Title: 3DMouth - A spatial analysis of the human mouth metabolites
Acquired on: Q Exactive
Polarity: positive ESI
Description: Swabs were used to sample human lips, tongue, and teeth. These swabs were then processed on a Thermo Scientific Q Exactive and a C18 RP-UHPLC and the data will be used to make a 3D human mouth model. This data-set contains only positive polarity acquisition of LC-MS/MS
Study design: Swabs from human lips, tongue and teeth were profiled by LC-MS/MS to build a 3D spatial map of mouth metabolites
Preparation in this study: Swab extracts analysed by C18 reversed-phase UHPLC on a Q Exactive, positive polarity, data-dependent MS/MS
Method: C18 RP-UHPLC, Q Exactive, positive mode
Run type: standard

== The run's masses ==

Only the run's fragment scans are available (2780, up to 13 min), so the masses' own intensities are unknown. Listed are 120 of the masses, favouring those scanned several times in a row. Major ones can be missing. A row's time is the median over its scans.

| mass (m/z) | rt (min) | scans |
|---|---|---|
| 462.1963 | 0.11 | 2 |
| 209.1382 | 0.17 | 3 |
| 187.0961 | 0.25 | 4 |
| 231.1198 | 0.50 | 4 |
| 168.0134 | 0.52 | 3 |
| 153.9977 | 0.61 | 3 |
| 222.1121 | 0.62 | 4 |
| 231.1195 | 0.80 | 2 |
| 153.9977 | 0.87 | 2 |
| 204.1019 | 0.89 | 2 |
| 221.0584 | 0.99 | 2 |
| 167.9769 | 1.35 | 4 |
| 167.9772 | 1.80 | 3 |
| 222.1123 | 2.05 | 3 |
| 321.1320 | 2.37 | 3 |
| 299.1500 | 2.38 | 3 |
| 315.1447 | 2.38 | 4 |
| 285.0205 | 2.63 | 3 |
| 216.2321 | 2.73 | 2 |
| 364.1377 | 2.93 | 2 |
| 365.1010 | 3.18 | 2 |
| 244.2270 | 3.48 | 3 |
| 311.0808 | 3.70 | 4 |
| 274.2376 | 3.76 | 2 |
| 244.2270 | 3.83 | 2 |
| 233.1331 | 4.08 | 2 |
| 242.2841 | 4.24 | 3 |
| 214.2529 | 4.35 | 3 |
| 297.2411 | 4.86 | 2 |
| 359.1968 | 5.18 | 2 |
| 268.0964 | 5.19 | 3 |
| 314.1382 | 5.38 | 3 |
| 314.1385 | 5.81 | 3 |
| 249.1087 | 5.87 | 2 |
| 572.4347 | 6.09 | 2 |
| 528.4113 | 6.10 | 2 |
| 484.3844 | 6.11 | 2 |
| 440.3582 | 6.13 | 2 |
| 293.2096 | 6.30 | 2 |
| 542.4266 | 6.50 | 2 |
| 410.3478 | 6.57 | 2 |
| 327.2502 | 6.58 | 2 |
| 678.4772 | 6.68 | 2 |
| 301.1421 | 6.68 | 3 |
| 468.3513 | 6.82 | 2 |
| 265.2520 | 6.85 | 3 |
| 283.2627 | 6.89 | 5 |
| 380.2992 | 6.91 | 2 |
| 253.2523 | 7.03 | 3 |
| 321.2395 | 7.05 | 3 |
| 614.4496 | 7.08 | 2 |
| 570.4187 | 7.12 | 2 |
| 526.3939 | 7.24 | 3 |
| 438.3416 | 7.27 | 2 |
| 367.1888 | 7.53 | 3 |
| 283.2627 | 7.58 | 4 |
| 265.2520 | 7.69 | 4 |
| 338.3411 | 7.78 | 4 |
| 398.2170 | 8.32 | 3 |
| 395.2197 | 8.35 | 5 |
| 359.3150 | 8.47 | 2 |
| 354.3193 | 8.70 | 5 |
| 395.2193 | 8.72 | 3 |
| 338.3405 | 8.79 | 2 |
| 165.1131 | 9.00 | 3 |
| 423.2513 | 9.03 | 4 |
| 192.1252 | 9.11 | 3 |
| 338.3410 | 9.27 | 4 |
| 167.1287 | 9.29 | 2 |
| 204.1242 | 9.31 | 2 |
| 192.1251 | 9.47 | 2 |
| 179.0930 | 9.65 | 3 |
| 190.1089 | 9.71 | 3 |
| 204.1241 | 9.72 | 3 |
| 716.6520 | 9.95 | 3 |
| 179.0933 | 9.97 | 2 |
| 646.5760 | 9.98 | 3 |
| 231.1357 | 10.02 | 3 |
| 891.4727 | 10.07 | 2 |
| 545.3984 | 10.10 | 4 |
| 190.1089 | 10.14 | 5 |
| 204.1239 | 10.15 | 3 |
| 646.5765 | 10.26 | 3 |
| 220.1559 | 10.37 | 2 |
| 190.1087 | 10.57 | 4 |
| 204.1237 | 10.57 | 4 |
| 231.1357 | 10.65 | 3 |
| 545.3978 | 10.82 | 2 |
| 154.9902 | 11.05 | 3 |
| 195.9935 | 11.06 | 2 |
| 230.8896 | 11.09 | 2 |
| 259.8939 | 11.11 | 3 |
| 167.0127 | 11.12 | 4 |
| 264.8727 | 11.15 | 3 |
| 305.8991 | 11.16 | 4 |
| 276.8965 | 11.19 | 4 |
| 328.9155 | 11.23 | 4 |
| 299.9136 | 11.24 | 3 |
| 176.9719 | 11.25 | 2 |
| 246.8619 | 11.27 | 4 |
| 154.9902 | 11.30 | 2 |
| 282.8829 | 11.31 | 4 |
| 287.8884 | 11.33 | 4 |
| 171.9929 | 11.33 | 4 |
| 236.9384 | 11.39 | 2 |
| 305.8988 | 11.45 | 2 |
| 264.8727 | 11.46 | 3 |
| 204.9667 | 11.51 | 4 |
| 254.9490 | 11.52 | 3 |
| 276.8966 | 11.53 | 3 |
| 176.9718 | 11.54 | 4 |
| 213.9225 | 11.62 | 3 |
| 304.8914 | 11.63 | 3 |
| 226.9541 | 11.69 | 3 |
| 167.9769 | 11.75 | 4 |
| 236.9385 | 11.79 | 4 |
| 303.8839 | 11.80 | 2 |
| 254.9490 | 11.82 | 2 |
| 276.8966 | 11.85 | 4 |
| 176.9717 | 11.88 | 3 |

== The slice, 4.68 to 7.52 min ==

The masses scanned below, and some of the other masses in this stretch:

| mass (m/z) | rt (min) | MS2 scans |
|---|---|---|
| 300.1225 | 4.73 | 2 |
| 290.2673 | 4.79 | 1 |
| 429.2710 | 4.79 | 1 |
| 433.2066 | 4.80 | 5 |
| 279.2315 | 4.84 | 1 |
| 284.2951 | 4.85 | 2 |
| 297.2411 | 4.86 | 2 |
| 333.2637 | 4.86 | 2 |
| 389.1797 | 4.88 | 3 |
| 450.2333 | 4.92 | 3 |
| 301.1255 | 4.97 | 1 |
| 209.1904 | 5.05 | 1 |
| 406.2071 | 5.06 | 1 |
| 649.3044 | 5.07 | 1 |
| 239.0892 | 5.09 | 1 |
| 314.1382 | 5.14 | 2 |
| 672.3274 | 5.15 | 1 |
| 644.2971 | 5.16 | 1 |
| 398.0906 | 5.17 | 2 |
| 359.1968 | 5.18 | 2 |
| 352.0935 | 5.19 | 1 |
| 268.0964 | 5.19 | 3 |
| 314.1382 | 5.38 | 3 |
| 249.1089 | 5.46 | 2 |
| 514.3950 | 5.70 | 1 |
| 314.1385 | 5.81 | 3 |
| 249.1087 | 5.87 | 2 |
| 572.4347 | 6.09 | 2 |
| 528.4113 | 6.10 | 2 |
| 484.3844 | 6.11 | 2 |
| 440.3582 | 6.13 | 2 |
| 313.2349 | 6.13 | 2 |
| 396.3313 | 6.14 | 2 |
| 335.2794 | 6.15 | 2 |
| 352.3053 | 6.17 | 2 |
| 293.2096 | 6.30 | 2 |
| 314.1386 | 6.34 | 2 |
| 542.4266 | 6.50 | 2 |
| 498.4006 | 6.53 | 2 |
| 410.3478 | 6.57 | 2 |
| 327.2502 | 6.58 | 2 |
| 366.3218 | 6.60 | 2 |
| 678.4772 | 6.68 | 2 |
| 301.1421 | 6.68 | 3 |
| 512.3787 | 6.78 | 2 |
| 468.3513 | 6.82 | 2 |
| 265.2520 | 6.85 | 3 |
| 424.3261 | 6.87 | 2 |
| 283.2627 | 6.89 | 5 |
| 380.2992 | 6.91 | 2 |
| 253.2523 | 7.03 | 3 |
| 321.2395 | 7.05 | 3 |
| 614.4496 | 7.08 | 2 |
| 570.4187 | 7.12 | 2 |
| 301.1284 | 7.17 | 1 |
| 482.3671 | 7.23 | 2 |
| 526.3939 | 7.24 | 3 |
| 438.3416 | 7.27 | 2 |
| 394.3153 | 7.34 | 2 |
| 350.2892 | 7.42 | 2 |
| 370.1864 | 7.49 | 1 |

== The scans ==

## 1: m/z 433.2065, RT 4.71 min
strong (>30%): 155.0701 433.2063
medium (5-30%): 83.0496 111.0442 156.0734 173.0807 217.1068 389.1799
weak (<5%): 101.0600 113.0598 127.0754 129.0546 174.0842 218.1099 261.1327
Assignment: [M+H]+ of C20H32O10; best candidate, uncertain: 1,4,7,14,17,20-hexaoxacyclohexacosane-8,13,21,26-tetrone, O=C1CCCCC(=O)OCCOCCOC(=O)CCCCC(=O)OCCOCCO1. Class: Carboxylic acids and derivatives.
Candidates for C20H32O10 [M+H]+, with the chance of each: 1,4,7,14,17,20-hexaoxacyclohexacosane-8,13,21,26-tetrone, O=C1CCCCC(=O)OCCOCCOC(=O)CCCCC(=O)OCCOCCO1 0.67; something else 0.33
Assigned peaks: m/z 83.0496 C5H7O+; m/z 111.0442 C6H7O2+; m/z 127.0754 C7H11O2+; m/z 129.0546 C6H9O3+; m/z 173.0807 C8H13O4+; m/z 217.1068 C10H17O5+; m/z 389.1799 C18H29O9+ loss of C2H4O; m/z 433.2063 precursor

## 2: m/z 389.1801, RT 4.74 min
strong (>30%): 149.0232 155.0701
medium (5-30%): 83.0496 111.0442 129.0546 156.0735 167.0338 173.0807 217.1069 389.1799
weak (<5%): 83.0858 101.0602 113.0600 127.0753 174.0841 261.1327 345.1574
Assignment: [M+H]+ of C18H28O9; best candidate, uncertain: 1,4,7,14,17-pentaoxacyclotricosane-8,13,18,23-tetrone, O=C1CCCCC(=O)OCCOC(=O)CCCCC(=O)OCCOCCO1.
Candidates for C18H28O9 [M+H]+, with the chance of each: 1,4,7,14,17-pentaoxacyclotricosane-8,13,18,23-tetrone, O=C1CCCCC(=O)OCCOC(=O)CCCCC(=O)OCCOCCO1 0.65; something else 0.35
Assigned peaks: m/z 83.0496 C5H7O+; m/z 111.0442 C6H7O2+; m/z 127.0753 C7H11O2+; m/z 129.0546 C6H9O3+; m/z 149.0232 C8H5O3+; m/z 167.0338 C8H7O4+; m/z 173.0807 C8H13O4+; m/z 217.1069 C10H17O5+ loss of C8H12O4; m/z 389.1799 precursor

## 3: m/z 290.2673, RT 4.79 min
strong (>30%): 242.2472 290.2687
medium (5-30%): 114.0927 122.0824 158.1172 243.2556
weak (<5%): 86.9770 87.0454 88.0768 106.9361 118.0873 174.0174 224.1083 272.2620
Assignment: Likely formula C16H35NO3 ([M+H]+, ion C16H36NO3+). This scan alone may not settle the call.
Candidates for C16H35NO3 [M+H]+, with the chance of each: N,N-bis(2-hydroxyethyl)dodecan-1-amine oxide, CCCCCCCCCCCC[N+]([O-])(CCO)CCO 0.42; something else 0.58
Assigned peaks: m/z 87.0454 C4H7O2+; m/z 88.0768 C4H10NO+; m/z 114.0927 C6H12NO+; m/z 118.0873 C5H12NO2+ loss of C11H24O; m/z 122.0824 C4H12NO3+ loss of C12H24; m/z 158.1172 C8H16NO2+; m/z 242.2472 C15H32NO+ loss of CH4O2; m/z 272.2620 C16H34NO2+ loss of H2O; m/z 290.2687 precursor

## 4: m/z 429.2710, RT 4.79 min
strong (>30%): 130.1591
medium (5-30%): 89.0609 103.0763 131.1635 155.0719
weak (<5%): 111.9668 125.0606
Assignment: The ion is C19H41O10+. This scan alone may not settle the call. Some main peaks are unassigned, so the spectrum may be mixed.

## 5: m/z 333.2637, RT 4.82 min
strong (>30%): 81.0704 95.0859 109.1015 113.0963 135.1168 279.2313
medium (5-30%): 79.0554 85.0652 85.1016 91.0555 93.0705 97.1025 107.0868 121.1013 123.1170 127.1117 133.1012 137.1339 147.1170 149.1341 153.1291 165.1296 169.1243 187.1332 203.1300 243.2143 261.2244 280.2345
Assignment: Likely formula C18H36O5 ([M+H]+, ion C18H37O5+). Class: Fatty Acyls.
Candidates for C18H36O5 [M+H]+, with the chance of each: 9,11,12-trihydroxyoctadecanoic acid, CCCCCCC(O)C(O)CC(O)CCCCCCCC(=O)O 0.09; 10,11,12-trihydroxyoctadecanoic acid, CCCCCCC(O)C(O)C(O)CCCCCCCCC(=O)O 0.06; 9,10,12-trihydroxyoctadecanoic acid, CCCCCCC(O)CC(O)C(O)CCCCCCCC(=O)O 0.05; something else 0.80
Assigned peaks: m/z 79.0554 C6H7+; m/z 81.0704 C6H9+; m/z 85.0652 C5H9O+; m/z 85.1016 C6H13+; m/z 91.0555 C7H7+; m/z 93.0705 C7H9+; m/z 95.0859 C7H11+; m/z 97.1025 C7H13+; m/z 107.0868 C8H11+; m/z 109.1015 C8H13+; m/z 113.0963 C7H13O+; m/z 121.1013 C9H13+; m/z 123.1170 C9H15+; m/z 127.1117 C8H15O+; m/z 133.1012 C10H13+; m/z 135.1168 C10H15+; m/z 137.1339 C10H17+; m/z 147.1170 C11H15+; m/z 149.1341 C11H17+; m/z 153.1291 C10H17O+; m/z 165.1296 C11H17O+; m/z 169.1243 C10H17O2+; m/z 187.1332 C10H19O3+ loss of C8H18O2; m/z 203.1300 C10H19O4+ loss of C8H18O; m/z 243.2143 C18H27+; m/z 261.2244 C18H29O+; m/z 279.2313 C18H31O2+ loss of 3 H2O

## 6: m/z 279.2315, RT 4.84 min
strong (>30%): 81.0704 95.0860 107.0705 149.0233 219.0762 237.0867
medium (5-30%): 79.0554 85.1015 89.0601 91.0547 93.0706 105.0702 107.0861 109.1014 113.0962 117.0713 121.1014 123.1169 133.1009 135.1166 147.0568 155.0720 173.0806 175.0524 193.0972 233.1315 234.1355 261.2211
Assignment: The ion is C18H31O2+. This scan alone may not settle the call.
Assigned peaks: m/z 79.0554 C6H7+; m/z 81.0704 C6H9+ loss of C12H22O2; m/z 85.1015 C6H13+ loss of C12H18O2; m/z 91.0547 C7H7+ loss of C11H24O2; m/z 93.0706 C7H9+ loss of C11H22O2; m/z 95.0860 C7H11+ loss of C11H20O2; m/z 105.0702 C8H9+ loss of C10H22O2; m/z 107.0861 C8H11+ loss of C10H20O2; m/z 109.1014 C8H13+ loss of C10H18O2; m/z 113.0962 C7H13O+ loss of C11H18O; m/z 117.0713 C9H9+; m/z 121.1014 C9H13+ loss of C9H18O2; m/z 123.1169 C9H15+ loss of C9H16O2; m/z 133.1009 C10H13+ loss of C8H18O2; m/z 135.1166 C10H15+ loss of C8H16O2; m/z 261.2211 C18H29O+ loss of H2O

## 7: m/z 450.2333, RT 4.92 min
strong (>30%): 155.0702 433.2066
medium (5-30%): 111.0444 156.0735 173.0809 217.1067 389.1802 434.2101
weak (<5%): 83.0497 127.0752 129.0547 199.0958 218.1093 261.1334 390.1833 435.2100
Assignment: [M+NH4]+ of C20H32O10, probably 1,4,7,14,17,20-hexaoxacyclohexacosane-8,13,21,26-tetrone, O=C1CCCCC(=O)OCCOCCOC(=O)CCCCC(=O)OCCOCCO1. Class: Carboxylic acids and derivatives.
Candidates for C20H32O10 [M+NH4]+, with the chance of each: 1,4,7,14,17,20-hexaoxacyclohexacosane-8,13,21,26-tetrone, O=C1CCCCC(=O)OCCOCCOC(=O)CCCCC(=O)OCCOCCO1 0.74; something else 0.26
Assigned peaks: m/z 83.0497 C5H7O+; m/z 111.0444 C6H7O2+; m/z 173.0809 C8H13O4+; m/z 217.1067 C10H17O5+; m/z 389.1802 C18H29O9+ loss of C2H7NO; m/z 433.2066 C20H33O10+ loss of NH3

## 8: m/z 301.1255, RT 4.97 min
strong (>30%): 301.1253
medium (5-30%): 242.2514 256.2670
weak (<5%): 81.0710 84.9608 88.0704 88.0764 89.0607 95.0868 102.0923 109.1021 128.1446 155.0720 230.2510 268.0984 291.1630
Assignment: Fragments with one fitting formula: 128.1446 C8H18N+, 95.0868 C7H11+, 89.0607 C4H9O2+, 88.0764 C4H10NO+, 81.0710 C6H9+.

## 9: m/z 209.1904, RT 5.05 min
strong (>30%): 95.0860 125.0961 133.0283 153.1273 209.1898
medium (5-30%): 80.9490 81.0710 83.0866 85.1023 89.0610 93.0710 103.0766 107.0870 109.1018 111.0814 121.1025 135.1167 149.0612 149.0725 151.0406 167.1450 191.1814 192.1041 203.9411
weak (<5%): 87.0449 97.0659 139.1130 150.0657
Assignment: The ion is C14H25O+.
Assigned peaks: m/z 81.0710 C6H9+ loss of C8H16O; m/z 83.0866 C6H11+ loss of C8H14O; m/z 85.1023 C6H13+ loss of C8H12O; m/z 93.0710 C7H9+ loss of C7H16O; m/z 95.0860 C7H11+ loss of C7H14O; m/z 97.0659 C6H9O+ loss of C8H16; m/z 107.0870 C8H11+ loss of C6H14O; m/z 109.1018 C8H13+ loss of C6H12O; m/z 111.0814 C7H11O+ loss of C7H14; m/z 121.1025 C9H13+ loss of C5H12O; m/z 125.0961 C8H13O+ loss of C6H12; m/z 135.1167 C10H15+ loss of C4H10O; m/z 139.1130 C9H15O+ loss of C5H10; m/z 153.1273 C10H17O+ loss of C4H8; m/z 167.1450 C11H19O+ loss of C3H6; m/z 191.1814 C14H23+ loss of H2O; m/z 209.1898 precursor

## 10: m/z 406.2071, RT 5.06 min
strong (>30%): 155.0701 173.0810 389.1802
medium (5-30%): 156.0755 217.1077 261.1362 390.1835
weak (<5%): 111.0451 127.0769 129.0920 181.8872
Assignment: Tentatively 1,4,7,14,17-pentaoxacyclotricosane-8,13,18,23-tetrone, O=C1CCCCC(=O)OCCOC(=O)CCCCC(=O)OCCOCCO1 or a related isomer (C18H28O9, [M+NH4]+). Class: Carboxylic acids and derivatives.
Candidates for C18H28O9 [M+NH4]+, with the chance of each: 1,4,7,14,17-pentaoxacyclotricosane-8,13,18,23-tetrone, O=C1CCCCC(=O)OCCOC(=O)CCCCC(=O)OCCOCCO1 0.38; something else 0.62
Assigned peaks: m/z 111.0451 C6H7O2+; m/z 173.0810 C8H13O4+; m/z 217.1077 C10H17O5+ loss of C8H15NO4; m/z 261.1362 C12H21O6+ loss of C6H11NO3; m/z 389.1802 C18H29O9+ loss of NH3

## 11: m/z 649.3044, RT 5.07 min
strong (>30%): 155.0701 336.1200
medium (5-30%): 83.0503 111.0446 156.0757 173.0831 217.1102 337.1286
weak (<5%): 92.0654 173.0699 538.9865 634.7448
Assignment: Best ion formula, uncertain: C30H49O15+. This ion alone may not settle the call.
Assigned peaks: m/z 83.0503 C5H7O+; m/z 111.0446 C6H7O2+; m/z 173.0831 C8H13O4+; m/z 217.1102 C10H17O5+; m/z 337.1286 C17H21O7+

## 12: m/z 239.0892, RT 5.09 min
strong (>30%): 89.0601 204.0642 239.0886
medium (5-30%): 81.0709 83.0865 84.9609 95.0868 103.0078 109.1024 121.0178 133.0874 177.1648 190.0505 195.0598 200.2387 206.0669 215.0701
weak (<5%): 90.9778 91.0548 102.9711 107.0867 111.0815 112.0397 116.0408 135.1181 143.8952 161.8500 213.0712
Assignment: Fragments with one fitting formula: 109.1024 C8H13+, 95.0868 C7H11+, 89.0601 C4H9O2+, 83.0865 C6H11+, 81.0709 C6H9+.

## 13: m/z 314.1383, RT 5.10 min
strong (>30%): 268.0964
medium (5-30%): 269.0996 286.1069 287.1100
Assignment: Coumarin 314, CCOC(=O)c1cc2cc3c4c(c2oc1=O)CCCN4CCC3; C18H19NO4, [M+H]+. No standard was run. Class: Coumarins and derivatives.
Candidates for C18H19NO4 [M+H]+, with the chance of each: Coumarin 314, CCOC(=O)c1cc2cc3c4c(c2oc1=O)CCCN4CCC3 0.94; something else 0.06
Assigned peaks: m/z 268.0964 C16H14NO3+ loss of C2H6O; m/z 286.1069 C16H16NO4+ loss of C2H4

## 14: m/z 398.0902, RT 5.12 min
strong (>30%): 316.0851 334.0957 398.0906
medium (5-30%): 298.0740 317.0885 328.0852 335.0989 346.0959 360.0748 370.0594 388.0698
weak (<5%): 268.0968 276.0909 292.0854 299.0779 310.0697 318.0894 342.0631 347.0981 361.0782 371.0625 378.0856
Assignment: Candidate ion formulas, none certain: C18H16ClF3N3O2+, score 0.20; C17H16F3N3O3P+, score 0.09. Precursor loses C2H4 to 370.0594.

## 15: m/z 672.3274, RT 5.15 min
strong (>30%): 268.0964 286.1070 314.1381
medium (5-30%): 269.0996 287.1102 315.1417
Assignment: Best ion formula, uncertain: C30H51NNaO14+. This ion alone may not settle the call.

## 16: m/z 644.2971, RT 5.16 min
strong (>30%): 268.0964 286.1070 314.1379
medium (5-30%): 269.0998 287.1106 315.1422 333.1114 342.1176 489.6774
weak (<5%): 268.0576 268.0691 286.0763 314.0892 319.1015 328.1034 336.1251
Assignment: Appears at about the same time as scan 13, and together they fit one molecule, C18H19NO4, as [M+H]+ there and [2M+NH4]+ here. [2M+NH4]+ of C18H19NO4, probably Coumarin 314, CCOC(=O)c1cc2cc3c4c(c2oc1=O)CCCN4CCC3. This ion alone may not settle the call.

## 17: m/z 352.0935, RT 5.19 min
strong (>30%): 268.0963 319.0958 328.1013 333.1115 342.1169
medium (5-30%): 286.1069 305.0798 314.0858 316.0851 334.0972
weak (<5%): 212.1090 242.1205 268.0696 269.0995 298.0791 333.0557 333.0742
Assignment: Comes out with scan 13, and the two masses fit one molecule, C18H19NO4, as [M+H]+ there and [M+K]+ here. So this ion is probably C18H19KNO4+.

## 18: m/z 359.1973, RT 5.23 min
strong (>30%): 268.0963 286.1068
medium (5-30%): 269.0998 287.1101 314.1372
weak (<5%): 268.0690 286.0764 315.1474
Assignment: Best ion formula, uncertain: C20H27N2O4+. Some main peaks are unassigned, so the spectrum may be mixed.

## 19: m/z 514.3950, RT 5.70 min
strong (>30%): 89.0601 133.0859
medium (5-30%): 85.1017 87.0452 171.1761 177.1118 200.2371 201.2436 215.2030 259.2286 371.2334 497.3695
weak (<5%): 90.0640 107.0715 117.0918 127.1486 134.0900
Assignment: [M+NH4]+ of C25H52O9; best candidate, uncertain: CCCCCCCCCOCCOCCOCCOCCOCCOCCOCCOCCO. Class: Organooxygen compounds.
Candidates for C25H52O9 [M+NH4]+, with the chance of each: CCCCCCCCCOCCOCCOCCOCCOCCOCCOCCOCCO 0.64; something else 0.36
Assigned peaks: m/z 85.1017 C6H13+; m/z 87.0452 C4H7O2+; m/z 89.0601 C4H9O2+; m/z 133.0859 C6H13O3+; m/z 171.1761 C11H23O+; m/z 177.1118 C8H17O4+; m/z 200.2371 C13H30N+; m/z 215.2030 C13H27O2+; m/z 259.2286 C15H31O3+; m/z 371.2334 C16H35O9+ loss of C9H21N; m/z 497.3695 C25H53O9+ loss of NH3

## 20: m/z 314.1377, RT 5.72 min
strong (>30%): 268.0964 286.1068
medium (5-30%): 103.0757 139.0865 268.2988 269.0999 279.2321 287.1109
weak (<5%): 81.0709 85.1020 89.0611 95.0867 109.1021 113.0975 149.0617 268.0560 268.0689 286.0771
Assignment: [M+H]+ of C18H19NO4, probably Coumarin 314, CCOC(=O)c1cc2cc3c4c(c2oc1=O)CCCN4CCC3.
Candidates for C18H19NO4 [M+H]+, with the chance of each: Coumarin 314, CCOC(=O)c1cc2cc3c4c(c2oc1=O)CCCN4CCC3 0.73; something else 0.27
Assigned peaks: m/z 103.0757 C5H11O2+; m/z 268.0964 C16H14NO3+ loss of C2H6O; m/z 286.1068 C16H16NO4+ loss of C2H4

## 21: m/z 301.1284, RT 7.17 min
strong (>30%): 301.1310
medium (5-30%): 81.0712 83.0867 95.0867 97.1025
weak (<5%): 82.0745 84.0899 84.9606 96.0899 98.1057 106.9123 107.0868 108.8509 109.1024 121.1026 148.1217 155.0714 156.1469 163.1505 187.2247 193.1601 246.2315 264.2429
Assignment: Candidate ion formulas, none certain: C14H21O7+, score 0.38. Fragments with one fitting formula: 163.1505 C12H19+, 121.1026 C9H13+, 109.1024 C8H13+, 107.0868 C8H11+, 97.1025 C7H13+, 95.0867 C7H11+, 83.0867 C6H11+, 81.0712 C6H9+.

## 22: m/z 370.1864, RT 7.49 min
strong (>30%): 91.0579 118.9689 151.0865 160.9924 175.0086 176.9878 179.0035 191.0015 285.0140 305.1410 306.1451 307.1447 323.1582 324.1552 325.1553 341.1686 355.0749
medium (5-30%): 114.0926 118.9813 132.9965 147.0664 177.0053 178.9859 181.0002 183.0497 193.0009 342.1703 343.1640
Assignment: No annotation.

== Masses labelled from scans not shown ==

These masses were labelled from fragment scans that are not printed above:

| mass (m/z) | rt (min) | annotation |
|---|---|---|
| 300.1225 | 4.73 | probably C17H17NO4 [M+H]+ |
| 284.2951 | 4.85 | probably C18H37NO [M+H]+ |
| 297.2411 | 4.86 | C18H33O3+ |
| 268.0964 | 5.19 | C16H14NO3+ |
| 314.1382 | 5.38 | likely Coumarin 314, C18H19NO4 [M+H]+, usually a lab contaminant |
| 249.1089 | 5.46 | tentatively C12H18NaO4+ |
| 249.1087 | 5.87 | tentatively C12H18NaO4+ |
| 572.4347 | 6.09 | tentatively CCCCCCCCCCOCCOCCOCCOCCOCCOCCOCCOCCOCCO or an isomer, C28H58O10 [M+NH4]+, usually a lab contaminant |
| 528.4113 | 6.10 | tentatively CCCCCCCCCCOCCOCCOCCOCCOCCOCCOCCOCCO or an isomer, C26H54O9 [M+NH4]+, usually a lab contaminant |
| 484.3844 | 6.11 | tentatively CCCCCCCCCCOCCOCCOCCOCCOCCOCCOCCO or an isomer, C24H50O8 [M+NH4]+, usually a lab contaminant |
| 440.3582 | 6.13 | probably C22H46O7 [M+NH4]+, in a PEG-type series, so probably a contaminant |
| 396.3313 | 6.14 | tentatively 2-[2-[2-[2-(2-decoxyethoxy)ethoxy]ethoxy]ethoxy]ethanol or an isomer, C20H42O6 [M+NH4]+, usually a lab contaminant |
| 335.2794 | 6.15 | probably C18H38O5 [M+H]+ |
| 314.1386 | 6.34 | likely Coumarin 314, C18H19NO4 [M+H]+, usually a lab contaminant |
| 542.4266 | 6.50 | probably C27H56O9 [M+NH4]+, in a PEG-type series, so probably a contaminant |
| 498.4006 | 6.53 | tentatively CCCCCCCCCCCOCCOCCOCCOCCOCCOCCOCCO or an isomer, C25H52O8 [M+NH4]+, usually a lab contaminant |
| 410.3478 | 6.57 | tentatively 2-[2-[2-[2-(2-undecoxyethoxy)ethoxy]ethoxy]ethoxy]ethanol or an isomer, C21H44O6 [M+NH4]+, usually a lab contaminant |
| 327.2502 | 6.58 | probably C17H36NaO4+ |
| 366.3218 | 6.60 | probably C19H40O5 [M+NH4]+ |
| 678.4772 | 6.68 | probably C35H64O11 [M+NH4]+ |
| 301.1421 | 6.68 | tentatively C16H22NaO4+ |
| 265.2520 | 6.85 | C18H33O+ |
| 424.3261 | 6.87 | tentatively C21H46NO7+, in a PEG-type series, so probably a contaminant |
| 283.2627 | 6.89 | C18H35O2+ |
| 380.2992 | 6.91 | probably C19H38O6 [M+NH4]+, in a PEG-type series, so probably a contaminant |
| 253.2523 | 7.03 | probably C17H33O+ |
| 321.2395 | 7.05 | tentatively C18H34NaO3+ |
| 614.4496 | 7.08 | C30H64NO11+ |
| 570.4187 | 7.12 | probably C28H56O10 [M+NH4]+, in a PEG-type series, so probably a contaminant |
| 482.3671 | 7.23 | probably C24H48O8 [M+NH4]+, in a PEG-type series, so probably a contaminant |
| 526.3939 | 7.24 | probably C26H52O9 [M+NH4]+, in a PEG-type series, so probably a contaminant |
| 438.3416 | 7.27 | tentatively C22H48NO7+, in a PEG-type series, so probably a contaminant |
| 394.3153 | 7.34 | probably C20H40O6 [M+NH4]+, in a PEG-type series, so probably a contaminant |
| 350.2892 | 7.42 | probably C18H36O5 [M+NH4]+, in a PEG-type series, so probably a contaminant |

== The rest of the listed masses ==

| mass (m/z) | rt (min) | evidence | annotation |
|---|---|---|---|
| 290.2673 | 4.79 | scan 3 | probably C16H35NO3 [M+H]+ |
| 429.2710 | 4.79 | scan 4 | probably C19H41O10+ (the spectrum may be mixed) |
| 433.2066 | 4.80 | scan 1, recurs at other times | tentatively 1,4,7,14,17,20-hexaoxacyclohexacosane-8,13,21,26-tetrone, C20H32O10 [M+H]+, usually a lab contaminant (perhaps background, or a peak's tail) |
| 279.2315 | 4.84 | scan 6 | probably C18H31O2+ |
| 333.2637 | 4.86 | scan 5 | probably C18H36O5 [M+H]+ |
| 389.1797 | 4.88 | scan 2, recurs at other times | tentatively 1,4,7,14,17-pentaoxacyclotricosane-8,13,18,23-tetrone, C18H28O9 [M+H]+, usually a lab contaminant (perhaps background, or a peak's tail) |
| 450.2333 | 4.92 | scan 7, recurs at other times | likely 1,4,7,14,17,20-hexaoxacyclohexacosane-8,13,21,26-tetrone, C20H32O10 [M+NH4]+, usually a lab contaminant (perhaps background, or a peak's tail) |
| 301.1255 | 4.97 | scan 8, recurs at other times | unlabelled (perhaps background, or a peak's tail) |
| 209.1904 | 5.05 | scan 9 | C14H25O+ |
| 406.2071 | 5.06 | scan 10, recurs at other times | tentatively 1,4,7,14,17-pentaoxacyclotricosane-8,13,18,23-tetrone or an isomer, C18H28O9 [M+NH4]+, usually a lab contaminant (perhaps background, or a peak's tail) |
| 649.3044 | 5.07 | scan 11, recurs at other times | tentatively C30H49O15+ (perhaps background, or a peak's tail) |
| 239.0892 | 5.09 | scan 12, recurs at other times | unlabelled (perhaps background, or a peak's tail) |
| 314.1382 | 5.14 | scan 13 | Coumarin 314, C18H19NO4 [M+H]+, usually a lab contaminant |
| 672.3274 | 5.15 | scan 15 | tentatively C30H51NNaO14+ |
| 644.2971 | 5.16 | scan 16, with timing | probably [2M+NH4]+ of the molecule that gives 314.1382 (Coumarin 314), usually a lab contaminant |
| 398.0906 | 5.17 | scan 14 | unlabelled |
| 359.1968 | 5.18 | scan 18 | tentatively C20H27N2O4+ (the spectrum may be mixed) |
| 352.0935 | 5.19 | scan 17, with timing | probably [M+K]+ of the molecule that gives 314.1382 (Coumarin 314), usually a lab contaminant |
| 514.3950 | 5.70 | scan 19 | tentatively CCCCCCCCCOCCOCCOCCOCCOCCOCCOCCOCCO, C25H52O9 [M+NH4]+, usually a lab contaminant |
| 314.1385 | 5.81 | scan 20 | likely Coumarin 314, C18H19NO4 [M+H]+, usually a lab contaminant |
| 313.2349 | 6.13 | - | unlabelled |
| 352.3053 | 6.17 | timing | probably [M+NH4]+ of the molecule that gives 335.2794 (C18H38O5) |
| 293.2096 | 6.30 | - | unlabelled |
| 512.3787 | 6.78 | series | likely an ethoxylated polymer, one of a series 44.026 Da apart in neutral mass |
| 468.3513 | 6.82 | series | likely an ethoxylated polymer, one of a series 44.026 Da apart in neutral mass |
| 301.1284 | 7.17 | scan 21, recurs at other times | unlabelled (perhaps background, or a peak's tail) |
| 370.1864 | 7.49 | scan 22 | unlabelled |

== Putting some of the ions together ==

- At 5.14 min, 3 masses probably come from one molecule, Coumarin 314 (C18H19NO4), usually a lab contaminant: 314.1382 [M+H]+, 352.0935 [M+K]+ and 644.2971 [2M+NH4]+.
- At 6.15 min, 2 masses probably come from one molecule, C18H38O5: 335.2794 [M+H]+ and 352.3053 [M+NH4]+.